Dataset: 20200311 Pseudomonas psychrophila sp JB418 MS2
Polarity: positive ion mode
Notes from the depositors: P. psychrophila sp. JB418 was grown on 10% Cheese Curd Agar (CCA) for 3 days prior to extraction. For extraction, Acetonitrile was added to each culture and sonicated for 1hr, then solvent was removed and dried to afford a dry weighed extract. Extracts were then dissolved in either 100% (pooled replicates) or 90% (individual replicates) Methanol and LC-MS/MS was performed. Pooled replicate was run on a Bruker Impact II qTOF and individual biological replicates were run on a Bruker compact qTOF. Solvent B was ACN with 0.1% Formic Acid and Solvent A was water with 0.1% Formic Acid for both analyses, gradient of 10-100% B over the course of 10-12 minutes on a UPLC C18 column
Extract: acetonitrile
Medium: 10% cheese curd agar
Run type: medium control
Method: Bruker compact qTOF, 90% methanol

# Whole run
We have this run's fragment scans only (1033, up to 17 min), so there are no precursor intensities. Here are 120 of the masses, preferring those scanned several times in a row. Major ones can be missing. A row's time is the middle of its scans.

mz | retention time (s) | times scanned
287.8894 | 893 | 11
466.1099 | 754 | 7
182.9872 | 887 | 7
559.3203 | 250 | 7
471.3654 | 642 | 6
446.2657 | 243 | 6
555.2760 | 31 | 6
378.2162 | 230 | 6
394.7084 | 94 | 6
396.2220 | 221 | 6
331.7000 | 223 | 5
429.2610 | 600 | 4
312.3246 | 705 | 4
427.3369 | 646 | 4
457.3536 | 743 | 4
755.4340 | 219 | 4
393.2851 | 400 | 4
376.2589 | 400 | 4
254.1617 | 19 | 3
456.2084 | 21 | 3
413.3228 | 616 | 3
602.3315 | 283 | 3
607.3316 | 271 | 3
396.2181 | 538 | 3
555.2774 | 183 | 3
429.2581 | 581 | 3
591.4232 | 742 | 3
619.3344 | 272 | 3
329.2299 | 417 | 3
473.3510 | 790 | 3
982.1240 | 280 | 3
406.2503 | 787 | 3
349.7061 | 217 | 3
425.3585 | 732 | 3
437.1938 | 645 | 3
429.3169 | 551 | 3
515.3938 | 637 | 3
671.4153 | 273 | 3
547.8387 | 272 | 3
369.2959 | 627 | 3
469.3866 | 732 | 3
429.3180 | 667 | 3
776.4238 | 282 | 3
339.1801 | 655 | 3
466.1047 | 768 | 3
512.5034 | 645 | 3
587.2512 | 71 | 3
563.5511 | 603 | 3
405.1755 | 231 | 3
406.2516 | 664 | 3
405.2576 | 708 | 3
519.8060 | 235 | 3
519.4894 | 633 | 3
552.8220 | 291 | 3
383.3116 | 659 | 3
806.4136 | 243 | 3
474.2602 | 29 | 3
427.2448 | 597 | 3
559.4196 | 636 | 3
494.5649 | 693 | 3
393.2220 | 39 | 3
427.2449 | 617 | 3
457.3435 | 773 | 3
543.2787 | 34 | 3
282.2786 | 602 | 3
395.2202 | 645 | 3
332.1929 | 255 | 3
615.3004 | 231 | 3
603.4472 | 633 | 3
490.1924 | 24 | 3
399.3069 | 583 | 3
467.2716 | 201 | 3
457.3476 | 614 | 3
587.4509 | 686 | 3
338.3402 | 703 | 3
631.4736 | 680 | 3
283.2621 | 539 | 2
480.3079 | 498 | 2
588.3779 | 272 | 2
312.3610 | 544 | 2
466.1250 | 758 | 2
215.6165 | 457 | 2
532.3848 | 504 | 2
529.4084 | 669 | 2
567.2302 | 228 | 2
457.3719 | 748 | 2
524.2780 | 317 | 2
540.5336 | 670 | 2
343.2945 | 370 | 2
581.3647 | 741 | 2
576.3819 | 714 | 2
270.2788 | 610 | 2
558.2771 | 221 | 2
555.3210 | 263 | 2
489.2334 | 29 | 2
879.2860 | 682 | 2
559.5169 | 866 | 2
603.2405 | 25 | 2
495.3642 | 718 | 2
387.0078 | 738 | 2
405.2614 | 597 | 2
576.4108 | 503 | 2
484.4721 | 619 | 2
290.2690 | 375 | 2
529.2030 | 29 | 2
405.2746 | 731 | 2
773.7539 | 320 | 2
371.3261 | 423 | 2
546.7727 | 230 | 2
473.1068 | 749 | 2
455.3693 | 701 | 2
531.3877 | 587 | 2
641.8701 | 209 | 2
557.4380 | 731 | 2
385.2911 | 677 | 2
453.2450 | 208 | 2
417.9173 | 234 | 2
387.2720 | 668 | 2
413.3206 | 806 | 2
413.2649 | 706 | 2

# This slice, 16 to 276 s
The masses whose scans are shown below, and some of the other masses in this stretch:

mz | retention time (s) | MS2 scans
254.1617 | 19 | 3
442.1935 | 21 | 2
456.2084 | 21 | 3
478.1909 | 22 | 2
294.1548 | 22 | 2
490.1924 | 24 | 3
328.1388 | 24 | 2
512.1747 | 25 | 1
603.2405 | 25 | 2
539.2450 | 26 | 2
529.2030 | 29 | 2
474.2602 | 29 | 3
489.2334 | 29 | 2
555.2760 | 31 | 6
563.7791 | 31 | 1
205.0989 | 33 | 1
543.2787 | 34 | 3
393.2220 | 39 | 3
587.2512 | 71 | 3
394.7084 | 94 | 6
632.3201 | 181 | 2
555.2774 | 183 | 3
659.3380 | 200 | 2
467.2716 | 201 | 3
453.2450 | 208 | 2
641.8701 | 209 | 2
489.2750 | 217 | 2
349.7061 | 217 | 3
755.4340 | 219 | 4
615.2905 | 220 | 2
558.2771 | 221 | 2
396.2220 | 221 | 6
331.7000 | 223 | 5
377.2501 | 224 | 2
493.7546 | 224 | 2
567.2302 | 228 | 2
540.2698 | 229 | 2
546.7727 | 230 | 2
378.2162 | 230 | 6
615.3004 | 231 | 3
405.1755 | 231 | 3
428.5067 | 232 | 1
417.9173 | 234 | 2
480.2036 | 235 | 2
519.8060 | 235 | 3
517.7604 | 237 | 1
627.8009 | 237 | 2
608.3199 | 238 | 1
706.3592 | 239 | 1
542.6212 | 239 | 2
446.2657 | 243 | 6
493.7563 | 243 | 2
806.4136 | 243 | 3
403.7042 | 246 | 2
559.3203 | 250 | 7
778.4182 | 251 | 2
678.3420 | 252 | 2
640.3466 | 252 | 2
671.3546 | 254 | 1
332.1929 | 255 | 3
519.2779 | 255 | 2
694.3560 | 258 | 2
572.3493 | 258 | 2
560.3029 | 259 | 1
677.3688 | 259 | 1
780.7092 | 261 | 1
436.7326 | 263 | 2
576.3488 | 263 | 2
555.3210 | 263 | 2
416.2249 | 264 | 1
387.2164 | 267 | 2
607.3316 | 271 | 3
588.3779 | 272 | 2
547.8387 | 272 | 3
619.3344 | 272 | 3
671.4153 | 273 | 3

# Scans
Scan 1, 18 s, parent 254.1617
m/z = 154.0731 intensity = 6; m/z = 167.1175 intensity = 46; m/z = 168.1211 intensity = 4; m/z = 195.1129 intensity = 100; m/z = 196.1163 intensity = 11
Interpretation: Tentatively Verpacamide A, NC(N)=NCCCC1NC(=O)C2CCCN2C1=O or a related isomer (C11H19N5O2, [M+H]+).
Assigned peaks:
  195.1129 C10H15N2O2+ (CH5N3 lost)
  167.1175 C9H15N2O+ (C2H5N3O lost)
  154.0731 C5H8N5O+

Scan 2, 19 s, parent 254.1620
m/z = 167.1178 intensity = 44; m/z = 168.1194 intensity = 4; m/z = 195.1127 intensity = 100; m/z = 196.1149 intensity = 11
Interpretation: Tentatively Verpacamide A, NC(N)=NCCCC1NC(=O)C2CCCN2C1=O or a related isomer (C11H19N5O2, [M+H]+).
Assigned peaks:
  195.1127 C10H15N2O2+ (CH5N3 lost)
  167.1178 C9H15N2O+ (C2H5N3O lost)

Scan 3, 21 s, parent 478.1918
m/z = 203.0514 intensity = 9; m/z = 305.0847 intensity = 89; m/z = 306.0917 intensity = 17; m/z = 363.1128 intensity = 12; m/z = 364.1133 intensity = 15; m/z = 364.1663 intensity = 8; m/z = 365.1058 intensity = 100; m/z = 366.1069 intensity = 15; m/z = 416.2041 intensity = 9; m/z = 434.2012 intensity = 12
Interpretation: C18H33NNaO12+; most likely C18H33NO12 as [M+Na]+. No structure assigned. This scan alone may not settle the call.
Assigned peaks:
  434.2012 C17H33NNaO10+ (CO2 lost)
  203.0514 C6H12NaO6+

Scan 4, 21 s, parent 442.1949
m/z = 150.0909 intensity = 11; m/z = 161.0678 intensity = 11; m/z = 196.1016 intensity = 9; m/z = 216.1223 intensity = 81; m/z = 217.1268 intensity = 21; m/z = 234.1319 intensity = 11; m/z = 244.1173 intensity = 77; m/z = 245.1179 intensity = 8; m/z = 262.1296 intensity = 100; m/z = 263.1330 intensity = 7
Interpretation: Best ion formula, uncertain: C17H32NO12+. This scan alone may not settle the call.
Assigned peaks:
  262.1296 C11H20NO6+
  244.1173 C11H18NO5+
  234.1319 C10H20NO5+
  216.1223 C10H18NO4+
  150.0909 C9H12NO+

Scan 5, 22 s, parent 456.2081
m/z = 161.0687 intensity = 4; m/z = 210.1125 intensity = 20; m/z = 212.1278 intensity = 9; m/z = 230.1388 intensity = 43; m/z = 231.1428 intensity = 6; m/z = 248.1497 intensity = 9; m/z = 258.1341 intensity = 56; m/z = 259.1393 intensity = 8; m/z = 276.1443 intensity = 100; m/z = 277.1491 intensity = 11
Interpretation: Comes out with scan 3, and together they fit one molecule, C18H33NO12, as [M+Na]+ there and [M+H]+ here. That would make the ion C18H34NO12+.
Possible structures for C18H33NO12 [M+H]+ (probability):
  10% CC(C)CC(NCC1(O)OCC(O)C(OC2OC(CO)C(O)C(O)C2O)C1O)C(=O)O
  90% other
Assigned peaks:
  276.1443 C12H22NO6+
  258.1341 C12H20NO5+
  248.1497 C11H22NO5+
  230.1388 C11H20NO4+
  212.1278 C11H18NO3+
  210.1125 C11H16NO3+

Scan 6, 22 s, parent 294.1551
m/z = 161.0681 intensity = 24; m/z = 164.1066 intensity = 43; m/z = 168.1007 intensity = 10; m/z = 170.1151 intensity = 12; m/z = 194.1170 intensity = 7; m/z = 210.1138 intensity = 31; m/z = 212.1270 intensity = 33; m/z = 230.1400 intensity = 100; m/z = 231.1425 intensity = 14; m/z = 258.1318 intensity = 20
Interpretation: Likely CC(C)CC(NC(C=O)C(O)C(O)C(O)CO)C(=O)O or a close isomer (C12H23NO7, [M+H]+).
Possible structures for C12H23NO7 [M+H]+ (probability):
  50% CC(C)CC(NC(C=O)C(O)C(O)C(O)CO)C(=O)O
  4% CC(C)CC(NCC(=O)C(O)C(O)C(O)CO)C(=O)O
  46% other
Assigned peaks:
  258.1318 C12H20NO5+ (2 H2O lost)
  230.1400 C11H20NO4+ (CH2O2 + H2O lost)
  212.1270 C11H18NO3+
  194.1170 C11H16NO2+
  168.1007 C9H14NO2+
  164.1066 C10H14NO+

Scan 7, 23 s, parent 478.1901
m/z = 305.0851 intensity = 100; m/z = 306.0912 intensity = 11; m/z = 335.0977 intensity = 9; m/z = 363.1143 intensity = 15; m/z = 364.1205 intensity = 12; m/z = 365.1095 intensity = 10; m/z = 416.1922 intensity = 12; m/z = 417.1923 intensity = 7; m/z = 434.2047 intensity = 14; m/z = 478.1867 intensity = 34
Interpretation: C18H33NNaO12+; most likely C18H33NO12 as [M+Na]+. No structure assigned.
Assigned peaks:
  478.1867 C18H33NNaO12+ (precursor)
  365.1095 C14H21O11+
  364.1205 C12H23NNaO10+
  335.0977 C13H19O10+

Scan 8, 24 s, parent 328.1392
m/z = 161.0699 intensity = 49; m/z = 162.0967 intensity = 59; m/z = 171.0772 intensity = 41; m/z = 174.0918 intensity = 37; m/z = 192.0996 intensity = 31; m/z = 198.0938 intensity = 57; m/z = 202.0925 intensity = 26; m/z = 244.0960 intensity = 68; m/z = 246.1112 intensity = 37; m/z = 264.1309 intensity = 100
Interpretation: Best ion formula, uncertain: C15H22NO7+. This scan alone may not settle the call. Some main peaks are unassigned, so the spectrum may be mixed.

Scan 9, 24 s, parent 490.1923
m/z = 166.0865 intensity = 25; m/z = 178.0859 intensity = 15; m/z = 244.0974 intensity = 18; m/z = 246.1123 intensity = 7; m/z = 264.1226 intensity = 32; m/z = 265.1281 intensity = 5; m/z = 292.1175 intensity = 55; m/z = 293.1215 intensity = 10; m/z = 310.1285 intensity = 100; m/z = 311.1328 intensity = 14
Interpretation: C21H32NO12+; most likely C21H31NO12 as [M+H]+. No structure assigned.
Possible structures for C21H31NO12 [M+H]+ (probability):
  24% O=C(O)C(Cc1ccccc1)NCC1(O)OCC(O)C(OC2OC(CO)C(O)C(O)C2O)C1O
  6% O=C(O)C(Cc1ccccc1)NCC1(O)OC(CO)C(OC2OC(CO)C(O)C(O)C2O)C1O (in silico)
  70% other
Assigned peaks:
  310.1285 C15H20NO6+
  292.1175 C15H18NO5+
  264.1226 C14H18NO4+
  246.1123 C14H16NO3+
  244.0974 C14H14NO3+
  178.0859 C10H12NO2+
  166.0865 C9H12NO2+

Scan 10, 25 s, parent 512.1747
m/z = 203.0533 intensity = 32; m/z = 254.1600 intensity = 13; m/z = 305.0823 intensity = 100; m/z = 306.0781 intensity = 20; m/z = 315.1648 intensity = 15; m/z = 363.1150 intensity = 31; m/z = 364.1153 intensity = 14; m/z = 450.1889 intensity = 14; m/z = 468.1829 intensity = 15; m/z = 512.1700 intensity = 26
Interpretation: Elutes with scan 9, and together they fit one molecule, C21H31NO12, as [M+H]+ there and [M+Na]+ here. So this ion is probably C21H31NNaO12+.
Assigned peaks:
  512.1700 C21H31NNaO12+ (precursor)
  468.1829 C20H31NNaO10+ (CO2 lost)
  315.1648 C12H27O9+
  306.0781 C9H17NNaO9+
  305.0823 C10H18NaO9+
  254.1600 C10H24NO6+
  203.0533 C6H12NaO6+

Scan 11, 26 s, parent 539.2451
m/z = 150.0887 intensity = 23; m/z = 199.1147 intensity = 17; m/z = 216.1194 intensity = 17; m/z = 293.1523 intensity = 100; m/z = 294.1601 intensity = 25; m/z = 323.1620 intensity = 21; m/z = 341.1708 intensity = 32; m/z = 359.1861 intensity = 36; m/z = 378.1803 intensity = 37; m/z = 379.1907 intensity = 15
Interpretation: C22H39N2O13+; most likely C22H38N2O13 as [M+H]+. No structure assigned. This scan alone may not settle the call.
Assigned peaks:
  378.1803 C19H26N2O6+•
  359.1861 C21H27O5+
  341.1708 C16H25N2O6+
  294.1601 C20H22O2+•
  293.1523 C20H21O2+

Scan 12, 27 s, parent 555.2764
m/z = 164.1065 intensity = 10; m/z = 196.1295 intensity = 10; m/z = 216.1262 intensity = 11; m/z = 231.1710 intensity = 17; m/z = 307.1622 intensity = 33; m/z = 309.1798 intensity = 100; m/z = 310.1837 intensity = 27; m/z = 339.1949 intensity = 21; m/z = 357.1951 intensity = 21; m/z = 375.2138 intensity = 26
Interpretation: Mass differences fit C6H12O6 to 375.2138, C12H20O10 to 231.1710.

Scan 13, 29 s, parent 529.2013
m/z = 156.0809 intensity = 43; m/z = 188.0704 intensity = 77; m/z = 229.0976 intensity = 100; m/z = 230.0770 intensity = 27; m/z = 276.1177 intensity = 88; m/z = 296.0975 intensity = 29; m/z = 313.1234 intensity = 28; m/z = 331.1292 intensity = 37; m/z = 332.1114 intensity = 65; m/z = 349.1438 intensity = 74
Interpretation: Best ion formula, uncertain: C23H33N2O12+.
Possible structures for C23H32N2O12 [M+H]+ (probability):
  18% NC(Cc1c[nH]c2ccccc12)C(=O)OC1C(OC2(CO)OC(CO)C(O)C2O)OC(CO)C(O)C1O
  82% other
Assigned peaks:
  332.1114 C17H18NO6+
  331.1292 C17H19N2O5+
  313.1234 C10H21N2O9+
  296.0975 C10H18NO9+
  230.0770 C10H14O6+•
  229.0976 C13H13N2O2+
  188.0704 C11H10NO2+
  156.0809 C11H10N+

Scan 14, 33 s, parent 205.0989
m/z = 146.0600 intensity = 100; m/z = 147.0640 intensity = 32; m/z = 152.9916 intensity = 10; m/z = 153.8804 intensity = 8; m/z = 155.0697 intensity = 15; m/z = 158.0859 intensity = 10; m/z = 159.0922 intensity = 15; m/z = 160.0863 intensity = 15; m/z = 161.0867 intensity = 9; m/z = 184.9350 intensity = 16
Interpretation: Mass differences fit CH2O2 to 159.0922.

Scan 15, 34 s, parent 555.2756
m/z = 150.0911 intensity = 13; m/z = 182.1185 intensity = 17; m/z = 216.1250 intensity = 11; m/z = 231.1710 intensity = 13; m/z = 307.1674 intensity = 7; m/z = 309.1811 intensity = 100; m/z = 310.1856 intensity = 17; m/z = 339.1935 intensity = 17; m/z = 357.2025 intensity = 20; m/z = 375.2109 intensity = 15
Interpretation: Mass differences fit C6H12O6 to 375.2109, C12H20O10 to 231.1710.

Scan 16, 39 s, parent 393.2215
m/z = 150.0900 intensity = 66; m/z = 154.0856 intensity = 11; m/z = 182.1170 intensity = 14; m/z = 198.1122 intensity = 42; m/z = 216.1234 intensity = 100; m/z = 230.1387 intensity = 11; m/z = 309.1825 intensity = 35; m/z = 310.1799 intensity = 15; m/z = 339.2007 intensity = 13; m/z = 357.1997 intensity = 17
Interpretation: C17H33N2O8+; most likely C17H32N2O8 as [M+H]+. No structure assigned.
Assigned peaks:
  357.1997 C17H29N2O6+ (2 H2O lost)
  339.2007 C15H31O8+ (C2H2N2 lost)
  309.1825 C16H25N2O4+
  230.1387 C11H20NO4+
  216.1234 C10H18NO4+
  198.1122 C10H16NO3+
  182.1170 C10H16NO2+
  154.0856 C8H12NO2+

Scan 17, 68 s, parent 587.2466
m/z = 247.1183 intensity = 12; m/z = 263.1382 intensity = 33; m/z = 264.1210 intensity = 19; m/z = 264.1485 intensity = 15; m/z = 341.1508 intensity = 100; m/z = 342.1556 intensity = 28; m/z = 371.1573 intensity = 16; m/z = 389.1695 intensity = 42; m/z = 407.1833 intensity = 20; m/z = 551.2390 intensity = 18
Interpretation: Mass differences fit C6H12O6 to 407.1833, C12H20O10 to 263.1382.

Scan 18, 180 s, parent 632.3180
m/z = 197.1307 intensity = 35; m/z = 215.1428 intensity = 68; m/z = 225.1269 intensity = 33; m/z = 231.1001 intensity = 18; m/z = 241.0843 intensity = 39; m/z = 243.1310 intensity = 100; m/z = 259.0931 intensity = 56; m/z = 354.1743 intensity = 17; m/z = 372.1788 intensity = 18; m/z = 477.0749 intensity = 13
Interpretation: C27H46N5O12+; most likely C27H45N5O12 as [M+H]+. No structure assigned. This scan alone may not settle the call.
Assigned peaks:
  259.0931 C10H15N2O6+
  243.1310 C6H19N4O6+
  225.1269 C16H17O+
  215.1428 C15H19O+

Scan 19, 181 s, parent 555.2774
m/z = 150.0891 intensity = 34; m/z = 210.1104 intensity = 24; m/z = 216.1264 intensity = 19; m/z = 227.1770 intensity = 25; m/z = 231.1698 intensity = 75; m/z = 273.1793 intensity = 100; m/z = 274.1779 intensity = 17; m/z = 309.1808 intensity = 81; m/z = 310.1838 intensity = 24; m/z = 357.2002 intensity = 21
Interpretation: Mass differences fit C12H20O10 to 231.1698.

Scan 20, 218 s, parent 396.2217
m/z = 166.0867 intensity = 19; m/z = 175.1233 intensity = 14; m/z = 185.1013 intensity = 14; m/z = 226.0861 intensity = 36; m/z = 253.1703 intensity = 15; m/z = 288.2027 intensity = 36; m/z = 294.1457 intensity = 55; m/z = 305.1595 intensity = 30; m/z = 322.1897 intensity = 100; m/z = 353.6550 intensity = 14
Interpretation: Mass differences fit C3H9NO2 to 305.1595.

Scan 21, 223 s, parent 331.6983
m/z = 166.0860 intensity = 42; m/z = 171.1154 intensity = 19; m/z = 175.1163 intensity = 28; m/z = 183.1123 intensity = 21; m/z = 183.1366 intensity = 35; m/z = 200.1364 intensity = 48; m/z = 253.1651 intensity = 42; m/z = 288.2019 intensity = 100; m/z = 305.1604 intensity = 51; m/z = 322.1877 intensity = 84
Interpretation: No confident match or formula.

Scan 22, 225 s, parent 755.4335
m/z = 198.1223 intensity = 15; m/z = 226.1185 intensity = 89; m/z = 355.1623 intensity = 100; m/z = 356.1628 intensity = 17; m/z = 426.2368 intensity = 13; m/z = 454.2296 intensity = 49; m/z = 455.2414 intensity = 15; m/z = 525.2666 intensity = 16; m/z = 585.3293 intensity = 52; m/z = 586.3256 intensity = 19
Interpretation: C34H59N8O11+; most likely C34H58N8O11 as [M+H]+. No structure assigned.
Assigned peaks:
  226.1185 C10H16N3O3+

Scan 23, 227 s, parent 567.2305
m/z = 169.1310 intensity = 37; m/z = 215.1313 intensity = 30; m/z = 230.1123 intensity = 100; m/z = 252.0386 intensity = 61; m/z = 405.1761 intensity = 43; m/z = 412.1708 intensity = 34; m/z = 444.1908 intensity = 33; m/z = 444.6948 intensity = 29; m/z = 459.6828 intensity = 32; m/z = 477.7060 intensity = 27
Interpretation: Mass differences fit C6H10O5 to 405.1761.

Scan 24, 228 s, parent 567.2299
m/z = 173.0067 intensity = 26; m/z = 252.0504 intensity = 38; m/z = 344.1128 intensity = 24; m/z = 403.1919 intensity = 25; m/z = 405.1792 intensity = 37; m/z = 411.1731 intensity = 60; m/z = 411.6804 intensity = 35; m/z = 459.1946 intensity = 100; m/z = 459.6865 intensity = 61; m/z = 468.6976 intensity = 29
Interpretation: Mass differences fit C6H10O5 to 405.1792.

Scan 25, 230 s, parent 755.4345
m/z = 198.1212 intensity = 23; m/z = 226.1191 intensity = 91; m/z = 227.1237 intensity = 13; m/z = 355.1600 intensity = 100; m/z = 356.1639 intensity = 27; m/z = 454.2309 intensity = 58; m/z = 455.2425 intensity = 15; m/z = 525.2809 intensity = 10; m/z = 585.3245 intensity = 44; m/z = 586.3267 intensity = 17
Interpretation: C34H59N8O11+; most likely C34H58N8O11 as [M+H]+. No structure assigned.
Assigned peaks:
  226.1191 C10H16N3O3+
  198.1212 C7H14N6O+•

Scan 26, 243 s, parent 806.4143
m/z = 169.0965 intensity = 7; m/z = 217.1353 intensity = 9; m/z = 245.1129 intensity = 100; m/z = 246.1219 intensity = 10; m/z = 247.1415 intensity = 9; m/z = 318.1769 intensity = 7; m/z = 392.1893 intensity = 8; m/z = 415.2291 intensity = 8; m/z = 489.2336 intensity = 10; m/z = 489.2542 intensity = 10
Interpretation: Tentatively CC(NC(=O)C(NC(=O)C(N)Cc1ccccc1)C(C)C)C(=O)N1CCCC1C(=O)NC(Cc1ccccc1)C(=O)N1CCCC1C(=O)NC(CCC(=O)O)C(=O)O or a related isomer (C41H55N7O10, [M+H]+).
Assigned peaks:
  489.2336 C24H33N4O7+
  318.1769 C12H24N5O5+
  169.0965 C8H13N2O2+

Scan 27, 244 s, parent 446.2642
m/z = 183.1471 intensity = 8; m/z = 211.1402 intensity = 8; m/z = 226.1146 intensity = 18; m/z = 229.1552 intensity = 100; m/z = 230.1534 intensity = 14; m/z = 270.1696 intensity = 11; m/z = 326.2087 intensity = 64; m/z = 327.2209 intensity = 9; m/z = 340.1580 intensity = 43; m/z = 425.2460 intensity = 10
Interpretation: Best ion formula, uncertain: C24H36N3O5+.
Assigned peaks:
  270.1696 C14H24NO4+
  230.1534 C15H20NO+
  229.1552 C11H21N2O3+

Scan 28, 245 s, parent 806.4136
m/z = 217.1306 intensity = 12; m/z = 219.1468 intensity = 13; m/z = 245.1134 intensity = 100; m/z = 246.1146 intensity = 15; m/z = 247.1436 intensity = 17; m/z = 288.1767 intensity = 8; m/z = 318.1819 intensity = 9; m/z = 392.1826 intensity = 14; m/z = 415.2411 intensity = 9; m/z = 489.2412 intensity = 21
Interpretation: Tentatively CC(NC(=O)C(NC(=O)C(N)Cc1ccccc1)C(C)C)C(=O)N1CCCC1C(=O)NC(Cc1ccccc1)C(=O)N1CCCC1C(=O)NC(CCC(=O)O)C(=O)O or a related isomer (C41H55N7O10, [M+H]+).
Assigned peaks:
  318.1819 C17H24N3O3+
  288.1767 C10H22N7O3+
  247.1436 C14H19N2O2+

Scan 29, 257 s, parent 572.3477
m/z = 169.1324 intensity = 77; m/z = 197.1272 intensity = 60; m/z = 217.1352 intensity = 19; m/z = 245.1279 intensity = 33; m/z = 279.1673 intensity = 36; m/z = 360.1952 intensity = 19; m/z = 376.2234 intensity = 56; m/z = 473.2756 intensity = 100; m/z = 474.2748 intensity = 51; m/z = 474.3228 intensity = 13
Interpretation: C30H46N5O6+; most likely C30H45N5O6 as [M+H]+. No structure assigned.
Possible structures for C30H45N5O6 [M+H]+ (probability):
  45% CC(C)CC(NC(=O)C(Cc1ccccc1)NC(=O)C1CCCN1C(=O)C1CCCN1C(=O)C(N)C(C)C)C(=O)O
  4% CCC(C)C(NC(=O)C(Cc1ccccc1)NC(=O)C1CCCN1C(=O)C1CCCN1C(=O)C(N)C(C)C)C(=O)O (in silico)
  51% other
Assigned peaks:
  474.2748 C29H36N3O3+
  473.2756 C25H37N4O5+ (C5H9NO lost)
  376.2234 C20H30N3O4+
  360.1952 C21H28O5+•
  245.1279 C14H17N2O2+

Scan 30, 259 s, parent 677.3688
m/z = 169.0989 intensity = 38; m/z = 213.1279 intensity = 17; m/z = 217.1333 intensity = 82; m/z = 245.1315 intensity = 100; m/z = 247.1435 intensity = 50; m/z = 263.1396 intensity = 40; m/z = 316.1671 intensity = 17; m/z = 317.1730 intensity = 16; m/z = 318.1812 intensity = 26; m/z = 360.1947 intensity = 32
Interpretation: Tentatively CC(NC(=O)C(NC(=O)C(N)Cc1ccccc1)C(C)C)C(=O)N1CCCC1C(=O)NC(Cc1ccccc1)C(=O)N1CCCC1C(=O)O or a related isomer (C36H48N6O7, [M+H]+). This scan alone may not settle the call.
Assigned peaks:
  360.1947 C24H26NO2+
  318.1812 C17H24N3O3+
  263.1396 C14H19N2O3+
  247.1435 C14H19N2O2+
  245.1315 C19H17+
  217.1333 C13H17N2O+
  213.1279 C15H17O+

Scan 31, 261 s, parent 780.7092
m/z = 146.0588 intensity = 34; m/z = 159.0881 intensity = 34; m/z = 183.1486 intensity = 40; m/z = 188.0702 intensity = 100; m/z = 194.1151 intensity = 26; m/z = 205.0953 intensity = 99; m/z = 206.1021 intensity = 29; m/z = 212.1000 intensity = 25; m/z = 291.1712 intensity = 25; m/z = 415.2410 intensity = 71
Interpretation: Best ion formula, uncertain: C48H94NO6+.

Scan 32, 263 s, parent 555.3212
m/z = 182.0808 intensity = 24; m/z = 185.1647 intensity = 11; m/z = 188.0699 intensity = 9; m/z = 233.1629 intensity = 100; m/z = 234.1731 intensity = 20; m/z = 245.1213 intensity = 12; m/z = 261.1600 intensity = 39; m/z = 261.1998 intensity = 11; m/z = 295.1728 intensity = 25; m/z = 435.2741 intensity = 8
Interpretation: Best ion formula, uncertain: C30H43N4O6+. This scan alone may not settle the call.
Assigned peaks:
  261.1600 C15H21N2O2+
  245.1213 C18H15N+•
  234.1731 C14H22N2O+•
  188.0699 C11H10NO2+
  185.1647 C10H21N2O+
  182.0808 C9H12NO3+

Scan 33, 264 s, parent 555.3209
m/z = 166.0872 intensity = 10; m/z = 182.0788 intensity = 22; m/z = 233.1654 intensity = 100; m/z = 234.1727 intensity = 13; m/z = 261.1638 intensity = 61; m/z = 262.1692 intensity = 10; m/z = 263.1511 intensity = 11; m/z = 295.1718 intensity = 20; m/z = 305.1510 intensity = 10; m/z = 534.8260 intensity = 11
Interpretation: Best ion formula, uncertain: C30H43N4O6+. This scan alone may not settle the call.
Assigned peaks:
  305.1510 C16H21N2O4+
  263.1511 C13H19N4O2+
  261.1638 C20H21+
  234.1727 C14H22N2O+•
  233.1654 C14H21N2O+
  166.0872 C9H12NO2+

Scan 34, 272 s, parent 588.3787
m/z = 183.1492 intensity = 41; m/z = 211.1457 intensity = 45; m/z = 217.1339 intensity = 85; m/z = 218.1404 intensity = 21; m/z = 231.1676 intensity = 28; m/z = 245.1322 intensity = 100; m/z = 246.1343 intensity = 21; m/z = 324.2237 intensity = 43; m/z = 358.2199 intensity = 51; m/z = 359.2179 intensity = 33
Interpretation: Best ion formula, uncertain: C31H50N5O6+. This scan alone may not settle the call.
Assigned peaks:
  359.2179 C17H31N2O6+
  324.2237 C12H30N5O5+
  245.1322 C19H17+
  218.1404 C11H16N5+
  217.1339 C13H17N2O+
  183.1492 C10H19N2O+

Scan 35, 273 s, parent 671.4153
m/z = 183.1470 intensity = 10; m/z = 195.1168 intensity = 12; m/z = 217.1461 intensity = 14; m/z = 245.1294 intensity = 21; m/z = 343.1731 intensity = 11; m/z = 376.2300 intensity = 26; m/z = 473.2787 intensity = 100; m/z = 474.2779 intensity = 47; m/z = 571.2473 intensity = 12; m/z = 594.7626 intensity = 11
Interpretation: Tentatively CC(C)CC(NC(=O)C(Cc1ccccc1)NC(=O)C1CCCN1C(=O)C1CCCN1C(=O)C(NC(=O)C(N)C(C)C)C(C)C)C(=O)O or a related isomer (C35H54N6O7, [M+H]+). Class: Polypeptides. This scan alone may not settle the call.
Assigned peaks:
  473.2787 C25H37N4O5+
  245.1294 C14H17N2O2+
  195.1168 C15H15+

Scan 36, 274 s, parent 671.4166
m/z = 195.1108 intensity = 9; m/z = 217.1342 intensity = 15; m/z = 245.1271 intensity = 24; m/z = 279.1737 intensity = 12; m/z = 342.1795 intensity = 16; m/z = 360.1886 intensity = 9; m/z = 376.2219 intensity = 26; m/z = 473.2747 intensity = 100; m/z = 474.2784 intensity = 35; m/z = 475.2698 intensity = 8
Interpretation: Tentatively CC(C)CC(NC(=O)C(Cc1ccccc1)NC(=O)C1CCCN1C(=O)C1CCCN1C(=O)C(NC(=O)C(N)C(C)C)C(C)C)C(=O)O or a related isomer (C35H54N6O7, [M+H]+).
Assigned peaks:
  475.2698 C27H39O7+
  376.2219 C20H30N3O4+
  360.1886 C14H26N5O6+
  279.1737 C20H23O+
  217.1342 C13H17N2O+

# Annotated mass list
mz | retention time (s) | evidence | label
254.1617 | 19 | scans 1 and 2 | tentatively Verpacamide A or an isomer, C11H19N5O2 [M+H]+
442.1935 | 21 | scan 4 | tentatively C17H32NO12+
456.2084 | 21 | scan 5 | probably C18H33NO12 [M+H]+
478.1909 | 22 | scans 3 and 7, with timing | probably [M+Na]+ of the molecule that gives 456.2084 (C18H33NO12)
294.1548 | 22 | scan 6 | likely CC(C)CC(NC(C=O)C(O)C(O)C(O)CO)C(=O)O or an isomer, C12H23NO7 [M+H]+
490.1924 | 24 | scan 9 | probably C21H31NO12 [M+H]+
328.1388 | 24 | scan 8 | tentatively C15H22NO7+ (the spectrum may be mixed)
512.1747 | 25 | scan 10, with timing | probably [M+Na]+ of the molecule that gives 490.1924 (C21H31NO12)
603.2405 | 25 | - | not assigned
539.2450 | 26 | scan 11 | probably C22H38N2O13 [M+H]+
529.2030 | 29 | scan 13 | tentatively C23H33N2O12+
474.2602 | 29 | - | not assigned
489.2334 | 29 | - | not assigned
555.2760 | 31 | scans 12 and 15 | not assigned
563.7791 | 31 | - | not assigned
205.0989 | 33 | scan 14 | not assigned
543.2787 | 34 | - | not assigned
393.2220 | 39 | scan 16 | probably C17H32N2O8 [M+H]+
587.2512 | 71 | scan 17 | not assigned
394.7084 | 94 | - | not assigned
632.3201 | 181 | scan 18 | probably C27H45N5O12 [M+H]+
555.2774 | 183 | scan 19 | not assigned
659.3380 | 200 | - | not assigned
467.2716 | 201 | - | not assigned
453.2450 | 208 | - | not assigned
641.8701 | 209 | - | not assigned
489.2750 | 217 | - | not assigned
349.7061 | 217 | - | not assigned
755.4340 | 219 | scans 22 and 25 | probably C34H58N8O11 [M+H]+
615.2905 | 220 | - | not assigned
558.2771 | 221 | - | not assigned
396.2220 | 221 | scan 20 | not assigned
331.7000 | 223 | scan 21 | not assigned
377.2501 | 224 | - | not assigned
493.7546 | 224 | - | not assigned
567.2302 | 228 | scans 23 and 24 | not assigned
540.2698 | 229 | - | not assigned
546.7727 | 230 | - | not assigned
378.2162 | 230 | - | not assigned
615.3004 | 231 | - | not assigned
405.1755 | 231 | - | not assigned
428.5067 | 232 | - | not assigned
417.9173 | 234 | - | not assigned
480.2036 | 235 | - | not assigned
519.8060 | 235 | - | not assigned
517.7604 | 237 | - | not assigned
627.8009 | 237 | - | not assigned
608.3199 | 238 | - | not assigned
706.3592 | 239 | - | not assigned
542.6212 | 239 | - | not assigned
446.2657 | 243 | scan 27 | tentatively C24H36N3O5+
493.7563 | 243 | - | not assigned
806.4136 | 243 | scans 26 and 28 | tentatively CC(NC(=O)C(NC(=O)C(N)Cc1ccccc1)C(C)C)C(=O)N1CCCC1C(=O)NC(Cc1ccccc1)C(=O)N1CCCC1C(=O)NC(CCC(=O)O)C(=O)O or an isomer, C41H55N7O10 [M+H]+
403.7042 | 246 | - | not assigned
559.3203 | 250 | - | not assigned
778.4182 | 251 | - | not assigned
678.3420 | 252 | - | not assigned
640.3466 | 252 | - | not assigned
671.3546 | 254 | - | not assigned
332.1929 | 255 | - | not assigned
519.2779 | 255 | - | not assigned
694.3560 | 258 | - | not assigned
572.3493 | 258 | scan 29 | probably C30H45N5O6 [M+H]+
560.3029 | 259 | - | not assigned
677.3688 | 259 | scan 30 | tentatively CC(NC(=O)C(NC(=O)C(N)Cc1ccccc1)C(C)C)C(=O)N1CCCC1C(=O)NC(Cc1ccccc1)C(=O)N1CCCC1C(=O)O or an isomer, C36H48N6O7 [M+H]+
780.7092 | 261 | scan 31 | tentatively C48H94NO6+
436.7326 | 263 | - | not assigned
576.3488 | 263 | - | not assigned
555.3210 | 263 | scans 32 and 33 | tentatively C30H43N4O6+
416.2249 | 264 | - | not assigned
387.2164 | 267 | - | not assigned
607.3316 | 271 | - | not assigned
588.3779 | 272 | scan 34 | tentatively C31H50N5O6+
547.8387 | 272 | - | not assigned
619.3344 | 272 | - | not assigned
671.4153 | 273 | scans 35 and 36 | tentatively CC(C)CC(NC(=O)C(Cc1ccccc1)NC(=O)C1CCCN1C(=O)C1CCCN1C(=O)C(NC(=O)C(N)C(C)C)C(C)C)C(=O)O or an isomer, C35H54N6O7 [M+H]+

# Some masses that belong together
- At 21 s, 2 masses probably come from one molecule, C18H33NO12: 456.2084 [M+H]+ and 478.1909 [M+Na]+.
- At 24 s, 2 masses probably come from one molecule, C21H31NO12: 490.1924 [M+H]+ and 512.1747 [M+Na]+.